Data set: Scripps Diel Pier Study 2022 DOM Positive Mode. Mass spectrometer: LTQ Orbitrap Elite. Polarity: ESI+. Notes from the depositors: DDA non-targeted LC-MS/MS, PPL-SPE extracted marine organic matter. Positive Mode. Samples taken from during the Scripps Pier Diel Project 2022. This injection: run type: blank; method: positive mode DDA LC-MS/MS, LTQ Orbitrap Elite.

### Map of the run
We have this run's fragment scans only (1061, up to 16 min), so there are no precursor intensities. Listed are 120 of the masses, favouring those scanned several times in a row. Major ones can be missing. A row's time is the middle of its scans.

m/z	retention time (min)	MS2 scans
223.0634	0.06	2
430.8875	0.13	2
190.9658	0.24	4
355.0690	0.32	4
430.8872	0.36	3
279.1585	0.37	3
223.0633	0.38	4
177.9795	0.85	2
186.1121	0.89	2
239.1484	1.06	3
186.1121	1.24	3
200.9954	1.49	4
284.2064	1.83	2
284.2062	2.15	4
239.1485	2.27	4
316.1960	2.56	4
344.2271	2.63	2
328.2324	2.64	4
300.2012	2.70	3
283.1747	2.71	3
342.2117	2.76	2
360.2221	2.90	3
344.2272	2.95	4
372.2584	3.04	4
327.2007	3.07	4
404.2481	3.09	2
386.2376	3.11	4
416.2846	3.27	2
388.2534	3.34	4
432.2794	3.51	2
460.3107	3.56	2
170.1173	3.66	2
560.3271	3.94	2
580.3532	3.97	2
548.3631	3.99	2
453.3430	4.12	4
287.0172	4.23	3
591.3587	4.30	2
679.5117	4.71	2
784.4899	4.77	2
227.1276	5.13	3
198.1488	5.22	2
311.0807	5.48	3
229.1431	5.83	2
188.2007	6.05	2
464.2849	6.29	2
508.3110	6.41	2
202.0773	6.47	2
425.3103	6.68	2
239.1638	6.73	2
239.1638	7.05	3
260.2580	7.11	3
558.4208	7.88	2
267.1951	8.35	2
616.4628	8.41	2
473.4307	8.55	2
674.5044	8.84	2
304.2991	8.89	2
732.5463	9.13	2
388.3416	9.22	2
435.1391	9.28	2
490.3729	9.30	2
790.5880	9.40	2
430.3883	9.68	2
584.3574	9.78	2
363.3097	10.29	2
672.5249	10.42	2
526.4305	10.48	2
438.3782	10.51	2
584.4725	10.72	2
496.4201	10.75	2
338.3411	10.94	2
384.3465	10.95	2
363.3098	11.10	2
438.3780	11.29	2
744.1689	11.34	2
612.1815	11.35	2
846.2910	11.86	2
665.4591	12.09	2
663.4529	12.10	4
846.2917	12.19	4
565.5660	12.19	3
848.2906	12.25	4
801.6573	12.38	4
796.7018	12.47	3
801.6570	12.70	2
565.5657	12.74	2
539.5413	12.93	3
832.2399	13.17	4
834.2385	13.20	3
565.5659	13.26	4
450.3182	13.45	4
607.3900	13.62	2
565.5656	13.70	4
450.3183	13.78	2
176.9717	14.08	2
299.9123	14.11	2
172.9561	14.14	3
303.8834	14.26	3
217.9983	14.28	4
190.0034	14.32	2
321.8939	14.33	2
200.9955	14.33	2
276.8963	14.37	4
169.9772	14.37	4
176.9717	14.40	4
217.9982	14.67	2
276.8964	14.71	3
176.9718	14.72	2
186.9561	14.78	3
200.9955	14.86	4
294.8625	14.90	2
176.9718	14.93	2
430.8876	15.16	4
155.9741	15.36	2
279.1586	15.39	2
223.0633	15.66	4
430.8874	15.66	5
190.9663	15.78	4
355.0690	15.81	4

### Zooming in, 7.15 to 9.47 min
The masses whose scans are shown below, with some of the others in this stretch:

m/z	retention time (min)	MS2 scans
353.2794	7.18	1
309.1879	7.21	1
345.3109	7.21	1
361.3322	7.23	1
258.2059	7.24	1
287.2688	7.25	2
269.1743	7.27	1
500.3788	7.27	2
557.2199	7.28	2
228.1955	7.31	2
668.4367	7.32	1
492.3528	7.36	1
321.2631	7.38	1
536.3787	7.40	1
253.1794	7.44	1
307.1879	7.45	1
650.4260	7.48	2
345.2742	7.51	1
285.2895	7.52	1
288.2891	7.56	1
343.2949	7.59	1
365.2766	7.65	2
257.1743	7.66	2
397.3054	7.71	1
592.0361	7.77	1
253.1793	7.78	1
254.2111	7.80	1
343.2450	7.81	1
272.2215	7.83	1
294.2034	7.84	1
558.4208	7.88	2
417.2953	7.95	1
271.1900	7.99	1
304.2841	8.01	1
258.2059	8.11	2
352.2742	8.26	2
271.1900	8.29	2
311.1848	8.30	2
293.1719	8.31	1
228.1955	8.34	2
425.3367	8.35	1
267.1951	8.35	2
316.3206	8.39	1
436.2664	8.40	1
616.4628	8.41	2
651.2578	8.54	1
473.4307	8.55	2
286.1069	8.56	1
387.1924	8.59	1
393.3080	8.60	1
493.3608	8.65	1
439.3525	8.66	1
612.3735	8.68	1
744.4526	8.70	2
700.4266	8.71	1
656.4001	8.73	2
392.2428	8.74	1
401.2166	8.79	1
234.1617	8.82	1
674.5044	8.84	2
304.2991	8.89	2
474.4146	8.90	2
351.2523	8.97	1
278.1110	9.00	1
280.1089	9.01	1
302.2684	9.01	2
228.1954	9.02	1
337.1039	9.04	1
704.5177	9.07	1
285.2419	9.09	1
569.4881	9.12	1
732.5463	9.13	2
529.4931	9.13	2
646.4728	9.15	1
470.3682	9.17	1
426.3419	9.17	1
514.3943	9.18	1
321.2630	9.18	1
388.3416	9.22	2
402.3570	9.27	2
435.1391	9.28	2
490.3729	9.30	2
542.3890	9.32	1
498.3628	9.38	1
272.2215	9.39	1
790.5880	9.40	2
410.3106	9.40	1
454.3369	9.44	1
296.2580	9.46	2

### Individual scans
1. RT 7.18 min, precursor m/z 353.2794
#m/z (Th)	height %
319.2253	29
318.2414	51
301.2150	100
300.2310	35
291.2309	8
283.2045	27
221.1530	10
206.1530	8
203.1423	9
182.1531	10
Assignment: Precursor loses H2O + NH3 to 318.2414. Formula candidates: C20H37N2O3+ 0.88. The first would be C20H36N2O3 as [M+H]+. Assuming C20H37N2O3+: fragment formulas: 318.2414 C20H32NO2+, 300.2310 C20H30NO+, 291.2309 C19H31O2+, 221.1530 C14H21O2+, 206.1530 C13H20NO+, 182.1531 C11H20NO+.

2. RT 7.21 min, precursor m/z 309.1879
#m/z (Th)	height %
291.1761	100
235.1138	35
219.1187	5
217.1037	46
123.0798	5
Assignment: Precursor loses H2O to 291.1761. Formula candidates: C18H29O2S+ 0.27.

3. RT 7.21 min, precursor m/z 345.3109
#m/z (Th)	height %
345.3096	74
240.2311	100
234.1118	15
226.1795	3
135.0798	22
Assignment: Fragments with one fitting formula: 135.0798 C9H11O+. Formula candidates: C19H41N2O3+ 0.27.

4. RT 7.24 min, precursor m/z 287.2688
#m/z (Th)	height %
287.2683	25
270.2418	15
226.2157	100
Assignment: Ion C16H35N2O2+, likely [M+H]+ of C16H34N2O2; structure open. (p = 0.98).
Peaks: 287.2683 = C16H35N2O2+ precursor; 270.2418 = C16H32NO2+ (loss of NH3); 226.2157 = C14H28NO+ (loss of C2H7NO)
Candidates for C16H34N2O2 [M+H]+, with the chance of each: N-[2-(2-hydroxyethylamino)ethyl]dodecanamide, CCCCCCCCCCCC(=O)NCCNCCO 47%; N-(2-aminoethyl)-N-(2-hydroxyethyl)dodecanamide, CCCCCCCCCCCC(=O)N(CCN)CCO 5%; other 48%

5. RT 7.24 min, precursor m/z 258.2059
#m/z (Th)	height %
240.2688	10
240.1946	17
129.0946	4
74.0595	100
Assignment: Ion C14H28NO3+, likely [M+H]+ of C14H27NO3; structure open. (p = 0.80).
Peaks: 240.1946 = C14H26NO2+ (loss of H2O); 74.0595 = C3H8NO+ (loss of C11H20O2)

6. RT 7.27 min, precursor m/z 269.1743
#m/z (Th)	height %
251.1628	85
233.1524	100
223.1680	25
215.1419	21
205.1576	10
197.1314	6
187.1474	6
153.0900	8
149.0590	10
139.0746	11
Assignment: Ion C15H25O4+, likely [M+H]+ of C15H24O4; structure open. (p = 0.77).
Peaks: 251.1628 = C15H23O3+ (loss of H2O); 233.1524 = C15H21O2+ (loss of 2 H2O); 223.1680 = C14H23O2+ (loss of CH2O2); 215.1419 = C15H19O+ (loss of 3 H2O); 205.1576 = C14H21O+ (loss of CH2O2 + H2O); 197.1314 = C15H17+; 187.1474 = C14H19+; 153.0900 = C9H13O2+ (loss of C6H12O2); 139.0746 = C8H11O2+ (loss of C7H14O2)

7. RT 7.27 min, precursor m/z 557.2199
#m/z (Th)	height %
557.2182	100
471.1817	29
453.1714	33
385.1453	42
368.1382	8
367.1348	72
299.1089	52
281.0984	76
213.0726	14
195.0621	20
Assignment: [M+Na]+ of C24H38O13, probably CC(O)CC(=O)OC(C)CC(=O)OC(C)CC(=O)OC(C)CC(=O)OC(C)CC(=O)OC(C)CC(=O)O. (p = 0.79).
Peaks: 557.2182 = C24H38NaO13+ precursor; 471.1817 = C20H32NaO11+ (loss of C4H6O2); 453.1714 = C20H30NaO10+ (loss of C4H8O3); 385.1453 = C16H26NaO9+ (loss of C8H12O4); 367.1348 = C16H24NaO8+ (loss of C8H14O5); 299.1089 = C12H20NaO7+; 281.0984 = C12H18NaO6+; 213.0726 = C8H14NaO5+; 195.0621 = C8H12NaO4+
Candidates for C24H38O13 [M+Na]+, with the chance of each: CC(O)CC(=O)OC(C)CC(=O)OC(C)CC(=O)OC(C)CC(=O)OC(C)CC(=O)OC(C)CC(=O)O 79%; other 21%

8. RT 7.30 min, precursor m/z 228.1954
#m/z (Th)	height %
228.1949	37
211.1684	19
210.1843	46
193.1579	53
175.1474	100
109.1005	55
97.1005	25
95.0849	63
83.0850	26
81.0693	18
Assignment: Ion formula C13H26NO2+; adduct and structure open. (p = 1.00). Class: Fatty Acyls.
Peaks: 228.1949 = C13H26NO2+ precursor; 211.1684 = C13H23O2+ (loss of NH3); 210.1843 = C13H24NO+ (loss of H2O); 193.1579 = C13H21O+ (loss of H2O + NH3); 175.1474 = C13H19+ (loss of 2 H2O + NH3); 109.1005 = C8H13+ (loss of C5H13NO2); 97.1005 = C7H13+ (loss of C6H13NO2); 95.0849 = C7H11+ (loss of C6H15NO2); 83.0850 = C6H11+ (loss of C7H15NO2); 81.0693 = C6H9+ (loss of C7H17NO2)

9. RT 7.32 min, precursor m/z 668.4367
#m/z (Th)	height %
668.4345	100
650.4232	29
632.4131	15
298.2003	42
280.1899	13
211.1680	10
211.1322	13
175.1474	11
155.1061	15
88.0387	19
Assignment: Ion formula C36H62NO10+; adduct and structure open. (p = 0.93).
Peaks: 668.4345 = C36H62NO10+ precursor; 650.4232 = C36H60NO9+ (loss of H2O); 632.4131 = C36H58NO8+ (loss of 2 H2O); 298.2003 = C16H28NO4+; 280.1899 = C16H26NO3+; 211.1680 = C13H23O2+; 211.1322 = C12H19O3+; 175.1474 = C13H19+; 155.1061 = C9H15O2+; 88.0387 = C3H6NO2+

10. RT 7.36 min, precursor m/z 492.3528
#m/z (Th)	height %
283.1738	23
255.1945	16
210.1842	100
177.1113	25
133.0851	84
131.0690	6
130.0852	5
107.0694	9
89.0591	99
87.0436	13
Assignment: Formula candidates: C25H50NO8+ 0.57. Assuming C25H50NO8+: assigned product ions: 283.1738 C12H27O7+, 255.1945 C15H27O3+, 210.1842 C13H24NO+, 177.1113 C8H17O4+, 133.0851 C6H13O3+, 131.0690 C6H11O3+, 107.0694 C4H11O3+, 89.0591 C4H9O2+, 87.0436 C4H7O2+.

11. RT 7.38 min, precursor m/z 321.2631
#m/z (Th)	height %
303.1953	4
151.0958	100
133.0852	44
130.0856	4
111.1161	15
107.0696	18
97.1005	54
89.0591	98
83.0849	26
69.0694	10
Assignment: Ion C17H37O5+, likely [M+H]+ of C17H36O5; structure open. (p = 0.99). Class: Organooxygen compounds.
Peaks: 151.0958 = C6H15O4+ (loss of C11H22O); 111.1161 = C8H15+; 107.0696 = C4H11O3+; 97.1005 = C7H13+; 83.0849 = C6H11+; 69.0694 = C5H9+
Candidates for C17H36O5 [M+H]+, with the chance of each: 11-[2-[2-(2-hydroxyethoxy)ethoxy]ethoxy]undecan-1-ol, OCCCCCCCCCCCOCCOCCOCCO 6%; 1-[2-[2-(2-hydroxyethoxy)ethoxy]ethoxy]undecan-2-ol, CCCCCCCCCC(O)COCCOCCOCCO 5%; other 89%

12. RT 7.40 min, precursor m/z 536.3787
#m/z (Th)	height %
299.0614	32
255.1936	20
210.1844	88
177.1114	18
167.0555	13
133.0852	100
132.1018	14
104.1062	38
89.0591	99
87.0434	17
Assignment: Fragments with one fitting formula: 167.0555 C6H7N4O2+, 133.0852 C6H13O3+, 104.1062 C5H14NO+, 89.0591 C4H9O2+, 87.0434 C4H7O2+.

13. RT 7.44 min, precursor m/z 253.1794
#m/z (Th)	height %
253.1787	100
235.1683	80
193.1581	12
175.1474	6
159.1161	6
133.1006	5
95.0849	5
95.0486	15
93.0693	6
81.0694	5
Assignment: Ion C15H25O3+, likely [M+H]+ of C15H24O3; structure open. (p = 0.84).
Peaks: 253.1787 = C15H25O3+ precursor; 235.1683 = C15H23O2+ (loss of H2O); 193.1581 = C13H21O+ (loss of C2H4O2); 175.1474 = C13H19+ (loss of C2H6O3); 159.1161 = C12H15+; 133.1006 = C10H13+ (loss of C5H12O3); 95.0849 = C7H11+ (loss of C8H14O3); 95.0486 = C6H7O+ (loss of C9H18O2); 93.0693 = C7H9+ (loss of C8H16O3); 81.0694 = C6H9+ (loss of C9H16O3)
Candidates for C15H24O3 [M+H]+, with the chance of each: 9-(3,5-dimethylfuran-2-yl)-nonanoic acid, Cc1cc(C)c(CCCCCCCCC(=O)O)o1 21%; other 79%

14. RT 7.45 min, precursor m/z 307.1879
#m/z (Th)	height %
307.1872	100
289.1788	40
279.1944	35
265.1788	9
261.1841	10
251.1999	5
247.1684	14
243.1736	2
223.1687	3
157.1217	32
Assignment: Tentative composition C16H28NaO4+. The call may need more than this one scan.

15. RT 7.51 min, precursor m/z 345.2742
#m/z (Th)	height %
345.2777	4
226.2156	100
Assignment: Ion C18H37N2O4+, likely [M+H]+ of C18H36N2O4; structure open. This scan alone may not settle the call. (p = 0.83).
Peaks: 226.2156 = C14H28NO+ (loss of C4H9NO3)
Candidates for C18H36N2O4 [M+H]+, with the chance of each: CCCCCCCCCCCC(=O)NCCN(CCO)CC(=O)O 33%; other 67%

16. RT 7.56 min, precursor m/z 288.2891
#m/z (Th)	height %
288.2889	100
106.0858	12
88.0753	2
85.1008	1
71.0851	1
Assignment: Ion formula C17H38NO2+; adduct and structure open. (p = 1.00).
Peaks: 288.2889 = C17H38NO2+ precursor; 85.1008 = C6H13+; 71.0851 = C5H11+

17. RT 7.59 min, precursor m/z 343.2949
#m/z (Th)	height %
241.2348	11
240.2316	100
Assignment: Ion formula C19H39N2O3+; adduct and structure open. (p = 1.00).
Peaks: 240.2316 = C15H30NO+ (loss of C4H9NO2)

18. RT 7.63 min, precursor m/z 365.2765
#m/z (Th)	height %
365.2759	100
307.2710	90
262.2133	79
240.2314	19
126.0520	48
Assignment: [M+Na]+ of C19H38N2O3: Lauramidopropyl betaine, CCCCCCCCCCCC(=O)NCCC[N+](C)(C)CC(=O)[O-], or an isomer much like it. (p = 0.94). Class: Carboxylic acids and derivatives.
Peaks: 365.2759 = C19H38N2NaO3+ precursor; 307.2710 = C17H36N2NaO+ (loss of C2H2O2); 262.2133 = C15H29NNaO+ (loss of C4H9NO2); 240.2314 = C15H30NO+ (loss of C4H8NNaO2); 126.0520 = C4H9NNaO2+

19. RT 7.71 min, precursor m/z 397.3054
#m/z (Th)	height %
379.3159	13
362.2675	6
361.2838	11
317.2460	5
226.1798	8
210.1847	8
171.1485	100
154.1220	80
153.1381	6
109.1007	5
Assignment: Ion C22H41N2O4+, likely [M+H]+ of C22H40N2O4; structure open. (p = 0.83).
Peaks: 362.2675 = C22H36NO3+ (loss of H2O + NH3); 361.2838 = C22H37N2O2+ (loss of 2 H2O); 317.2460 = C21H33O2+; 226.1798 = C13H24NO2+ (loss of C9H17NO2); 210.1847 = C13H24NO+ (loss of C9H17NO3); 171.1485 = C9H19N2O+; 154.1220 = C9H16NO+; 153.1381 = C9H17N2+; 109.1007 = C8H13+
Candidates for C22H40N2O4 [M+H]+, with the chance of each: NC(=O)CC1(CNC(=O)CCCCCCCCCCCC(=O)O)CCCCC1 (in silico) 11%; other 89%

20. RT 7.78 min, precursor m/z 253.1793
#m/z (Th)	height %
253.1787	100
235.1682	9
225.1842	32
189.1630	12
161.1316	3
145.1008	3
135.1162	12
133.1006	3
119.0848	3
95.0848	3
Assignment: Ion formula C15H25O3+; adduct and structure open. (p = 1.00).
Peaks: 253.1787 = C15H25O3+ precursor; 235.1682 = C15H23O2+ (loss of H2O); 225.1842 = C14H25O2+ (loss of CO); 189.1630 = C14H21+ (loss of CH2O2 + H2O); 161.1316 = C12H17+ (loss of C3H8O3); 135.1162 = C10H15+ (loss of C5H10O3); 133.1006 = C10H13+ (loss of C5H12O3); 119.0848 = C9H11+ (loss of C6H14O3); 95.0848 = C7H11+ (loss of C8H14O3)

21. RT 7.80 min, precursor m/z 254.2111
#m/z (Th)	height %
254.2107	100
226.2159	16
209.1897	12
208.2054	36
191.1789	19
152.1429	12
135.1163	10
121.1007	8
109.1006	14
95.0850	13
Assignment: Ion formula C15H28NO2+; adduct and structure open. (p = 0.99).
Peaks: 254.2107 = C15H28NO2+ precursor; 226.2159 = C14H28NO+ (loss of CO); 209.1897 = C14H25O+ (loss of CH3NO); 208.2054 = C14H26N+ (loss of CH2O2); 191.1789 = C14H23+ (loss of CH5NO2); 152.1429 = C10H18N+ (loss of C5H10O2); 135.1163 = C10H15+ (loss of C5H13NO2); 121.1007 = C9H13+ (loss of C6H15NO2); 109.1006 = C8H13+ (loss of C7H15NO2); 95.0850 = C7H11+ (loss of C8H17NO2)

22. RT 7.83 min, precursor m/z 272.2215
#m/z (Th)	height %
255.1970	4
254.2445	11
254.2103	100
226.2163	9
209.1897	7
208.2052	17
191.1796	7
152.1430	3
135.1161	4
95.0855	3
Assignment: Ion C15H30NO3+, likely [M+H]+ of C15H29NO3; structure open. (p = 0.93).
Peaks: 254.2103 = C15H28NO2+ (loss of H2O); 209.1897 = C14H25O+ (loss of CH5NO2); 208.2052 = C14H26N+ (loss of CH2O2 + H2O); 135.1161 = C10H15+

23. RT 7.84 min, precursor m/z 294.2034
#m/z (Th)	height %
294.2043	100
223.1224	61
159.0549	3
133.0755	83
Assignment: Comes out with scan 22, and the two masses fit one molecule, C15H29NO3, as [M+H]+ there and [M+Na]+ here. The ion is then C15H29NNaO3+.

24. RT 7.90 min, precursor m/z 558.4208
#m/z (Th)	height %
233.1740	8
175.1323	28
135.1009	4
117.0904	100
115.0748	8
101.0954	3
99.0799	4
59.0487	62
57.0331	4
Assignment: Best structure, with high confidence: PPG (9), CC(O)COC(C)COC(C)COC(C)COC(C)COC(C)COC(C)COC(C)COC(C)CO (C27H56O10, [M+NH4]+). (p = 0.95). Class: Organooxygen compounds.
Peaks: 233.1740 = C12H25O4+; 175.1323 = C9H19O3+; 135.1009 = C6H15O3+; 117.0904 = C6H13O2+; 115.0748 = C6H11O2+; 99.0799 = C6H11O+; 59.0487 = C3H7O+
Candidates for C27H56O10 [M+NH4]+, with the chance of each: PPG (9), CC(O)COC(C)COC(C)COC(C)COC(C)COC(C)COC(C)COC(C)COC(C)CO 95%; other 5%

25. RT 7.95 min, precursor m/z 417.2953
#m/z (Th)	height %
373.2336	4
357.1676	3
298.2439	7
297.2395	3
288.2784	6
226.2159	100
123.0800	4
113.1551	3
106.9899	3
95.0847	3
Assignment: Formula candidates: C21H41N2O6+ 0.25.

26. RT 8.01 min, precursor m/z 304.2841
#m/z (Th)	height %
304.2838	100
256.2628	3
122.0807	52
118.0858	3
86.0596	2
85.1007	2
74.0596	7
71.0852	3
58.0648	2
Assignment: Ion formula C17H38NO3+; adduct and structure open. (p = 0.96).
Peaks: 304.2838 = C17H38NO3+ precursor; 256.2628 = C16H34NO+ (loss of CH4O2); 122.0807 = C4H12NO3+ (loss of C13H26); 118.0858 = C5H12NO2+ (loss of C12H26O); 86.0596 = C4H8NO+; 85.1007 = C6H13+; 74.0596 = C3H8NO+; 71.0852 = C5H11+

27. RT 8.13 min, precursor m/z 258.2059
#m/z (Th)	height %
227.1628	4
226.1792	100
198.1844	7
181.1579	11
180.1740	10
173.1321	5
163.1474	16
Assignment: Ion C14H28NO3+, likely [M+H]+ of C14H27NO3; structure open. (p = 0.98).
Peaks: 226.1792 = C13H24NO2+ (loss of CH4O); 198.1844 = C12H24NO+ (loss of C2H4O2); 181.1579 = C12H21O+ (loss of C2H7NO2); 180.1740 = C12H22N+ (loss of C2H6O3); 173.1321 = C13H17+; 163.1474 = C12H19+
Candidates for C14H27NO3 [M+H]+, with the chance of each: COC(=O)CCCCCCCCCCCC(N)=O (in silico) 9%; 14-amino-14-oxotetradecanoic acid, NC(=O)CCCCCCCCCCCCC(=O)O (in silico) 3%; other 88%

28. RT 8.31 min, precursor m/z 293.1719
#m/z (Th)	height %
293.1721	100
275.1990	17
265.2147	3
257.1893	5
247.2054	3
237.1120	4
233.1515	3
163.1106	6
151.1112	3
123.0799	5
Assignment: Tentative composition C15H26NaO4+. The call may need more than this one scan.

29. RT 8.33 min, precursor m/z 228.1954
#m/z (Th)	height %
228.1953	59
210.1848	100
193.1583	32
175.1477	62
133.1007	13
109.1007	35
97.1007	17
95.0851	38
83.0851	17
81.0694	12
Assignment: Ion formula C13H26NO2+; adduct and structure open. (p = 1.00).
Peaks: 228.1953 = C13H26NO2+ precursor; 210.1848 = C13H24NO+ (loss of H2O); 193.1583 = C13H21O+ (loss of H2O + NH3); 175.1477 = C13H19+ (loss of 2 H2O + NH3); 133.1007 = C10H13+; 109.1007 = C8H13+ (loss of C5H13NO2); 97.1007 = C7H13+ (loss of C6H13NO2); 95.0851 = C7H11+ (loss of C6H15NO2); 83.0851 = C6H11+ (loss of C7H15NO2); 81.0694 = C6H9+ (loss of C7H17NO2)

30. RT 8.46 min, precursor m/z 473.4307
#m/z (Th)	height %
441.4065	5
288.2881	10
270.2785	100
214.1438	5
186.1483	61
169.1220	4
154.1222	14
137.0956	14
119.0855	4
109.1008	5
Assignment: Ion C27H57N2O4+, likely [M+H]+ of C27H56N2O4; structure open. (p = 0.71).
Peaks: 288.2881 = C17H38NO2+ (loss of C10H19NO2); 270.2785 = C17H36NO+; 186.1483 = C10H20NO2+; 154.1222 = C9H16NO+; 137.0956 = C9H13O+; 109.1008 = C8H13+

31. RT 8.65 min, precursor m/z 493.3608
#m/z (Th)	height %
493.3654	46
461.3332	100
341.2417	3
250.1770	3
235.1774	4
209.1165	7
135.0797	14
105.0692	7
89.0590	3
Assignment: Tentative composition C26H50N2NaO5+. (p = 0.52).
Peaks: 461.3332 = C25H46N2NaO4+ (loss of CH4O); 235.1774 = C12H24N2NaO+; 209.1165 = C12H17O3+; 135.0797 = C9H11O+; 105.0692 = C8H9+

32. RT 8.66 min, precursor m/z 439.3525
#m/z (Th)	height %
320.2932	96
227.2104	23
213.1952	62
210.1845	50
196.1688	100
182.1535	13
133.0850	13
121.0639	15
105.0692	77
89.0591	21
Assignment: Tentative composition C25H47N2O4+. (p = 0.83).
Peaks: 320.2932 = C21H38NO+ (loss of C4H9NO3); 227.2104 = C13H27N2O+; 213.1952 = C12H25N2O+; 210.1845 = C13H24NO+; 196.1688 = C12H22NO+; 182.1535 = C11H20NO+; 121.0639 = C8H9O+; 105.0692 = C8H9+

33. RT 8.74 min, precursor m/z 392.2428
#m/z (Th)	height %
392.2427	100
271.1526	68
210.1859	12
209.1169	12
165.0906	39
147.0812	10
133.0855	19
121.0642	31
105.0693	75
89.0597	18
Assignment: Ion C22H34NO5+, likely [M+NH4]+ of C22H30O5; structure open. (p = 0.84).
Peaks: 392.2427 = C22H34NO5+ precursor; 271.1526 = C14H23O5+ (loss of C8H11N); 209.1169 = C12H17O3+ (loss of C10H17NO2); 165.0906 = C10H13O2+; 121.0642 = C8H9O+; 105.0693 = C8H9+

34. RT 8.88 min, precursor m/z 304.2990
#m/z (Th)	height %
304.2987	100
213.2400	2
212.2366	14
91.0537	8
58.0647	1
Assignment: [M]+ of C21H38N: Benzododecinium, CCCCCCCCCCCC[N+](C)(C)Cc1ccccc1, or an isomer much like it. (p = 0.97). Class: Benzene and substituted derivatives.
Peaks: 304.2987 = C21H38N+ precursor; 212.2366 = C14H30N+ (loss of C7H8); 91.0537 = C7H7+; 58.0647 = C3H8N+

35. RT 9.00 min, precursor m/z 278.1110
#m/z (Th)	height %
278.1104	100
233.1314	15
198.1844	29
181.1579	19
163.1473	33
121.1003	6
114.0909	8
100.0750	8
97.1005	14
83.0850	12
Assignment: Tentative composition C12H25BrNO+. (p = 0.70).
Peaks: 278.1104 = C12H25BrNO+ precursor; 198.1844 = C12H24NO+ (loss of HBr); 121.1003 = C9H13+; 114.0909 = C6H12NO+ (loss of C6H13Br); 100.0750 = C5H10NO+ (loss of C7H15Br); 97.1005 = C7H13+ (loss of C5H12BrNO); 83.0850 = C6H11+ (loss of C6H14BrNO)
Candidates for C12H24BrNO [M+H]+, with the chance of each: 12-bromododecanamide, NC(=O)CCCCCCCCCCCBr 37%; other 63%

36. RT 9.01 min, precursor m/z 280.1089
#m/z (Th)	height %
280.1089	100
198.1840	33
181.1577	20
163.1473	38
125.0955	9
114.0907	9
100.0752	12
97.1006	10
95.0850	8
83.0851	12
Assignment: Fragments with one fitting formula: 163.1473 C12H19+, 125.0955 C8H13O+, 114.0907 C6H12NO+, 100.0752 C5H10NO+, 97.1006 C7H13+, 95.0850 C7H11+, 83.0851 C6H11+.

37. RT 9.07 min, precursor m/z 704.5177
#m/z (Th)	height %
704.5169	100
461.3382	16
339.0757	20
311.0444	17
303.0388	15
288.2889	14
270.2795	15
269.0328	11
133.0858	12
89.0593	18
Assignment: Fragments with one fitting formula: 89.0593 C4H9O2+.

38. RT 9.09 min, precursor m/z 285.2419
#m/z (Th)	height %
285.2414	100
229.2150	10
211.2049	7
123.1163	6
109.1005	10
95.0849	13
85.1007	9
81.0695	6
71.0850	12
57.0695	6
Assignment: Ion formula C17H33O3+; adduct and structure open. (p = 1.00).
Peaks: 285.2414 = C17H33O3+ precursor; 229.2150 = C14H29O2+ (loss of C3H4O); 211.2049 = C14H27O+ (loss of C3H6O2); 123.1163 = C9H15+ (loss of C8H18O3); 109.1005 = C8H13+ (loss of C9H20O3); 95.0849 = C7H11+ (loss of C10H22O3); 85.1007 = C6H13+; 81.0695 = C6H9+; 71.0850 = C5H11+; 57.0695 = C4H9+

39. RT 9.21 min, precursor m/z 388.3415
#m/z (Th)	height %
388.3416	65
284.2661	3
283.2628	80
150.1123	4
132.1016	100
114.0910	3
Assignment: Likely 2-[bis(2-hydroxyethyl)amino]ethyl hexadecanoate, CCCCCCCCCCCCCCCC(=O)OCCN(CCO)CCO or a close isomer (C22H45NO4, [M+H]+). (p = 0.71).
Peaks: 388.3416 = C22H46NO4+ precursor; 150.1123 = C6H16NO3+; 132.1016 = C6H14NO2+

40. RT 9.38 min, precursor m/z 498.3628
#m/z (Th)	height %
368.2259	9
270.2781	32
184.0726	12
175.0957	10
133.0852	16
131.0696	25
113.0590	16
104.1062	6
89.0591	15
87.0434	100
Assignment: Tentative composition C24H52NO9+. (p = 0.81).
Peaks: 368.2259 = C16H34NO8+ (loss of C8H18O); 270.2781 = C17H36NO+; 175.0957 = C8H15O4+; 133.0852 = C6H13O3+; 131.0696 = C6H11O3+; 113.0590 = C6H9O2+; 89.0591 = C4H9O2+; 87.0434 = C4H7O2+

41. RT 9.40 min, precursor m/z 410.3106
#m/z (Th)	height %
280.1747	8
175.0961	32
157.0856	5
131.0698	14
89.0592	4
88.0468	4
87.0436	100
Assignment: [M+NH4]+ of C20H40O7; a weak lead is CCCCCCCCOCCOCCOCCOCCOCCOC(C)=O or something close to it. (p = 0.51).
Peaks: 280.1747 = C12H26NO6+ (loss of C8H18O); 175.0961 = C8H15O4+; 157.0856 = C8H13O3+; 131.0698 = C6H11O3+; 89.0592 = C4H9O2+; 87.0436 = C4H7O2+
Candidates for C20H40O7 [M+NH4]+, with the chance of each: CCCCCCCCOCCOCCOCCOCCOCCOC(C)=O 41%; CCCCCCCCOCCOCCOCCOCCOCCC(=O)OC 6%; other 53%

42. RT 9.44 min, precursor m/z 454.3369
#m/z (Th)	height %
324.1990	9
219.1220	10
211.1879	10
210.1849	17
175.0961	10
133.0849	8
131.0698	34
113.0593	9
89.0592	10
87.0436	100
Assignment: Tentative composition C22H48NO8+. (p = 0.67).
Peaks: 324.1990 = C14H30NO7+ (loss of C8H18O); 219.1220 = C10H19O5+; 210.1849 = C13H24NO+; 175.0961 = C8H15O4+; 133.0849 = C6H13O3+; 131.0698 = C6H11O3+; 113.0593 = C6H9O2+; 89.0592 = C4H9O2+; 87.0436 = C4H7O2+

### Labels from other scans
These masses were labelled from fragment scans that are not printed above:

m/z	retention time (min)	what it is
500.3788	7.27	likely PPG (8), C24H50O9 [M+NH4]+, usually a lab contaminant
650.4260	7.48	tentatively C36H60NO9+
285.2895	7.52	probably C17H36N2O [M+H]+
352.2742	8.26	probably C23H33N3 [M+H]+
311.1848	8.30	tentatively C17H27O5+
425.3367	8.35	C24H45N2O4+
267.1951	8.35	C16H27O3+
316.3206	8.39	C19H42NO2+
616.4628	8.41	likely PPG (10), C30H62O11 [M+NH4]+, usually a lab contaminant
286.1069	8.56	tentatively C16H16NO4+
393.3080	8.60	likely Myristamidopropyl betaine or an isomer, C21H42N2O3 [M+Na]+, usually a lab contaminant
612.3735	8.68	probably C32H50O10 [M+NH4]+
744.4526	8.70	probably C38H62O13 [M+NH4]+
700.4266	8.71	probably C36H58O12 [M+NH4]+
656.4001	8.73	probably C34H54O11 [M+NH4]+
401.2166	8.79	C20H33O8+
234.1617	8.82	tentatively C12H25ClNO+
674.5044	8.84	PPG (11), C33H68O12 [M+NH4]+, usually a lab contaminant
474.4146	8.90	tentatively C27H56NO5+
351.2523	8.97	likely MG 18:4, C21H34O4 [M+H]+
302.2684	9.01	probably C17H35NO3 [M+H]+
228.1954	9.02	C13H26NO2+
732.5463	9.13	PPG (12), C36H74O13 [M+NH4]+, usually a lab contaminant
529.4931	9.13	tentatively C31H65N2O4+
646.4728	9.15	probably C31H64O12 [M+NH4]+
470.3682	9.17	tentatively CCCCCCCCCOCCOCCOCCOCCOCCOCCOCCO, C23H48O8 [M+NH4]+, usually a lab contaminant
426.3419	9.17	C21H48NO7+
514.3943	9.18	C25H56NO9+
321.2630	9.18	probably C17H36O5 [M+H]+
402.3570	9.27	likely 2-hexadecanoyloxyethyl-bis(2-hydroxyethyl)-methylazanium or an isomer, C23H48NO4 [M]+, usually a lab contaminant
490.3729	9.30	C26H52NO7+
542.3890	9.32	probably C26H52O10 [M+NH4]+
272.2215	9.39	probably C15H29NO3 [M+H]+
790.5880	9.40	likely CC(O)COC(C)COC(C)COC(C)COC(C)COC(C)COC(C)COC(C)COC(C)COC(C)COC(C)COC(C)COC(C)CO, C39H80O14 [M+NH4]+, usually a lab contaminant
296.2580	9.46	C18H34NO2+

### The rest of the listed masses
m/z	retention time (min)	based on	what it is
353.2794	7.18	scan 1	unknown
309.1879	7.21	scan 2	unknown
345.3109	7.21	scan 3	unknown
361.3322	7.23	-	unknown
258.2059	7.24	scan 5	probably C14H27NO3 [M+H]+
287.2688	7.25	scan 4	probably C16H34N2O2 [M+H]+
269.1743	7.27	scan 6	probably C15H24O4 [M+H]+
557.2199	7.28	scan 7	likely CC(O)CC(=O)OC(C)CC(=O)OC(C)CC(=O)OC(C)CC(=O)OC(C)CC(=O)OC(C)CC(=O)O, C24H38O13 [M+Na]+, usually a lab contaminant
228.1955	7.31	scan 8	C13H26NO2+
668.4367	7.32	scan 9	C36H62NO10+
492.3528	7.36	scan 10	unknown
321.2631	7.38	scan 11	probably C17H36O5 [M+H]+
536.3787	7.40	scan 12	unknown
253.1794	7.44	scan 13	probably C15H24O3 [M+H]+
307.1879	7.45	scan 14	tentatively C16H28NaO4+
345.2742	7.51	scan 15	probably C18H36N2O4 [M+H]+
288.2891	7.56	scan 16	C17H38NO2+
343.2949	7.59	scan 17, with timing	probably [M+H]+ of the molecule that gives 365.2766 (Lauramidopropyl betaine or an isomer), usually a lab contaminant
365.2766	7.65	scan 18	Lauramidopropyl betaine or an isomer, C19H38N2O3 [M+Na]+, usually a lab contaminant
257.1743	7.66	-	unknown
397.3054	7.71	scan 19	probably C22H40N2O4 [M+H]+
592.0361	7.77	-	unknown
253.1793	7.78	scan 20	C15H25O3+
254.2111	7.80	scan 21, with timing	probably [M+H-H2O]+ of the molecule that gives 272.2215 (C15H29NO3)
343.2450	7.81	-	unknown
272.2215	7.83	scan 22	probably C15H29NO3 [M+H]+
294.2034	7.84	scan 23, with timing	probably [M+Na]+ of the molecule that gives 272.2215 (C15H29NO3)
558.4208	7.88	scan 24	PPG (9), C27H56O10 [M+NH4]+, usually a lab contaminant
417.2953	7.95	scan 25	unknown
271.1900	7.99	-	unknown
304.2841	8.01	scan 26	C17H38NO3+
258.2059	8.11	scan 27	probably C14H27NO3 [M+H]+
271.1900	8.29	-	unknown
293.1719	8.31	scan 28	tentatively C15H26NaO4+
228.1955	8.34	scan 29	C13H26NO2+
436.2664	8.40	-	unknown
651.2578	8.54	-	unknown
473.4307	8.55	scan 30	probably C27H56N2O4 [M+H]+
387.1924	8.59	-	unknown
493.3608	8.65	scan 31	tentatively C26H50N2NaO5+
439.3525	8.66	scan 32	tentatively C25H47N2O4+
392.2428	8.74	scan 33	probably C22H30O5 [M+NH4]+
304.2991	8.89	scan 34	Benzododecinium or an isomer, C21H38N [M]+, usually a lab contaminant
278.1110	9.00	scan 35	tentatively C12H25BrNO+
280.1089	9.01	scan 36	unknown
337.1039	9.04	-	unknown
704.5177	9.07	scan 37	unknown
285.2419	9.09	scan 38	C17H33O3+
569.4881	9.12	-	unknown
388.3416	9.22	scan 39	likely 2-[bis(2-hydroxyethyl)amino]ethyl hexadecanoate or an isomer, C22H45NO4 [M+H]+, usually a lab contaminant
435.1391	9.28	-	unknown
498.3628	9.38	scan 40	tentatively C24H52NO9+
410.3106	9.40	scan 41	tentatively CCCCCCCCOCCOCCOCCOCCOCCOC(C)=O or an isomer, C20H40O7 [M+NH4]+, usually a lab contaminant
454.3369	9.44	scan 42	tentatively C22H48NO8+

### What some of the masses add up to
- At 7.65 min, 2 masses probably come from one molecule, Lauramidopropyl betaine or an isomer (C19H38N2O3), usually a lab contaminant: 365.2766 [M+Na]+ and 343.2949 [M+H]+.
- At 7.83 min, 3 masses probably come from one molecule, C15H29NO3: 272.2215 [M+H]+, 294.2034 [M+Na]+ and 254.2111 [M+H-H2O]+.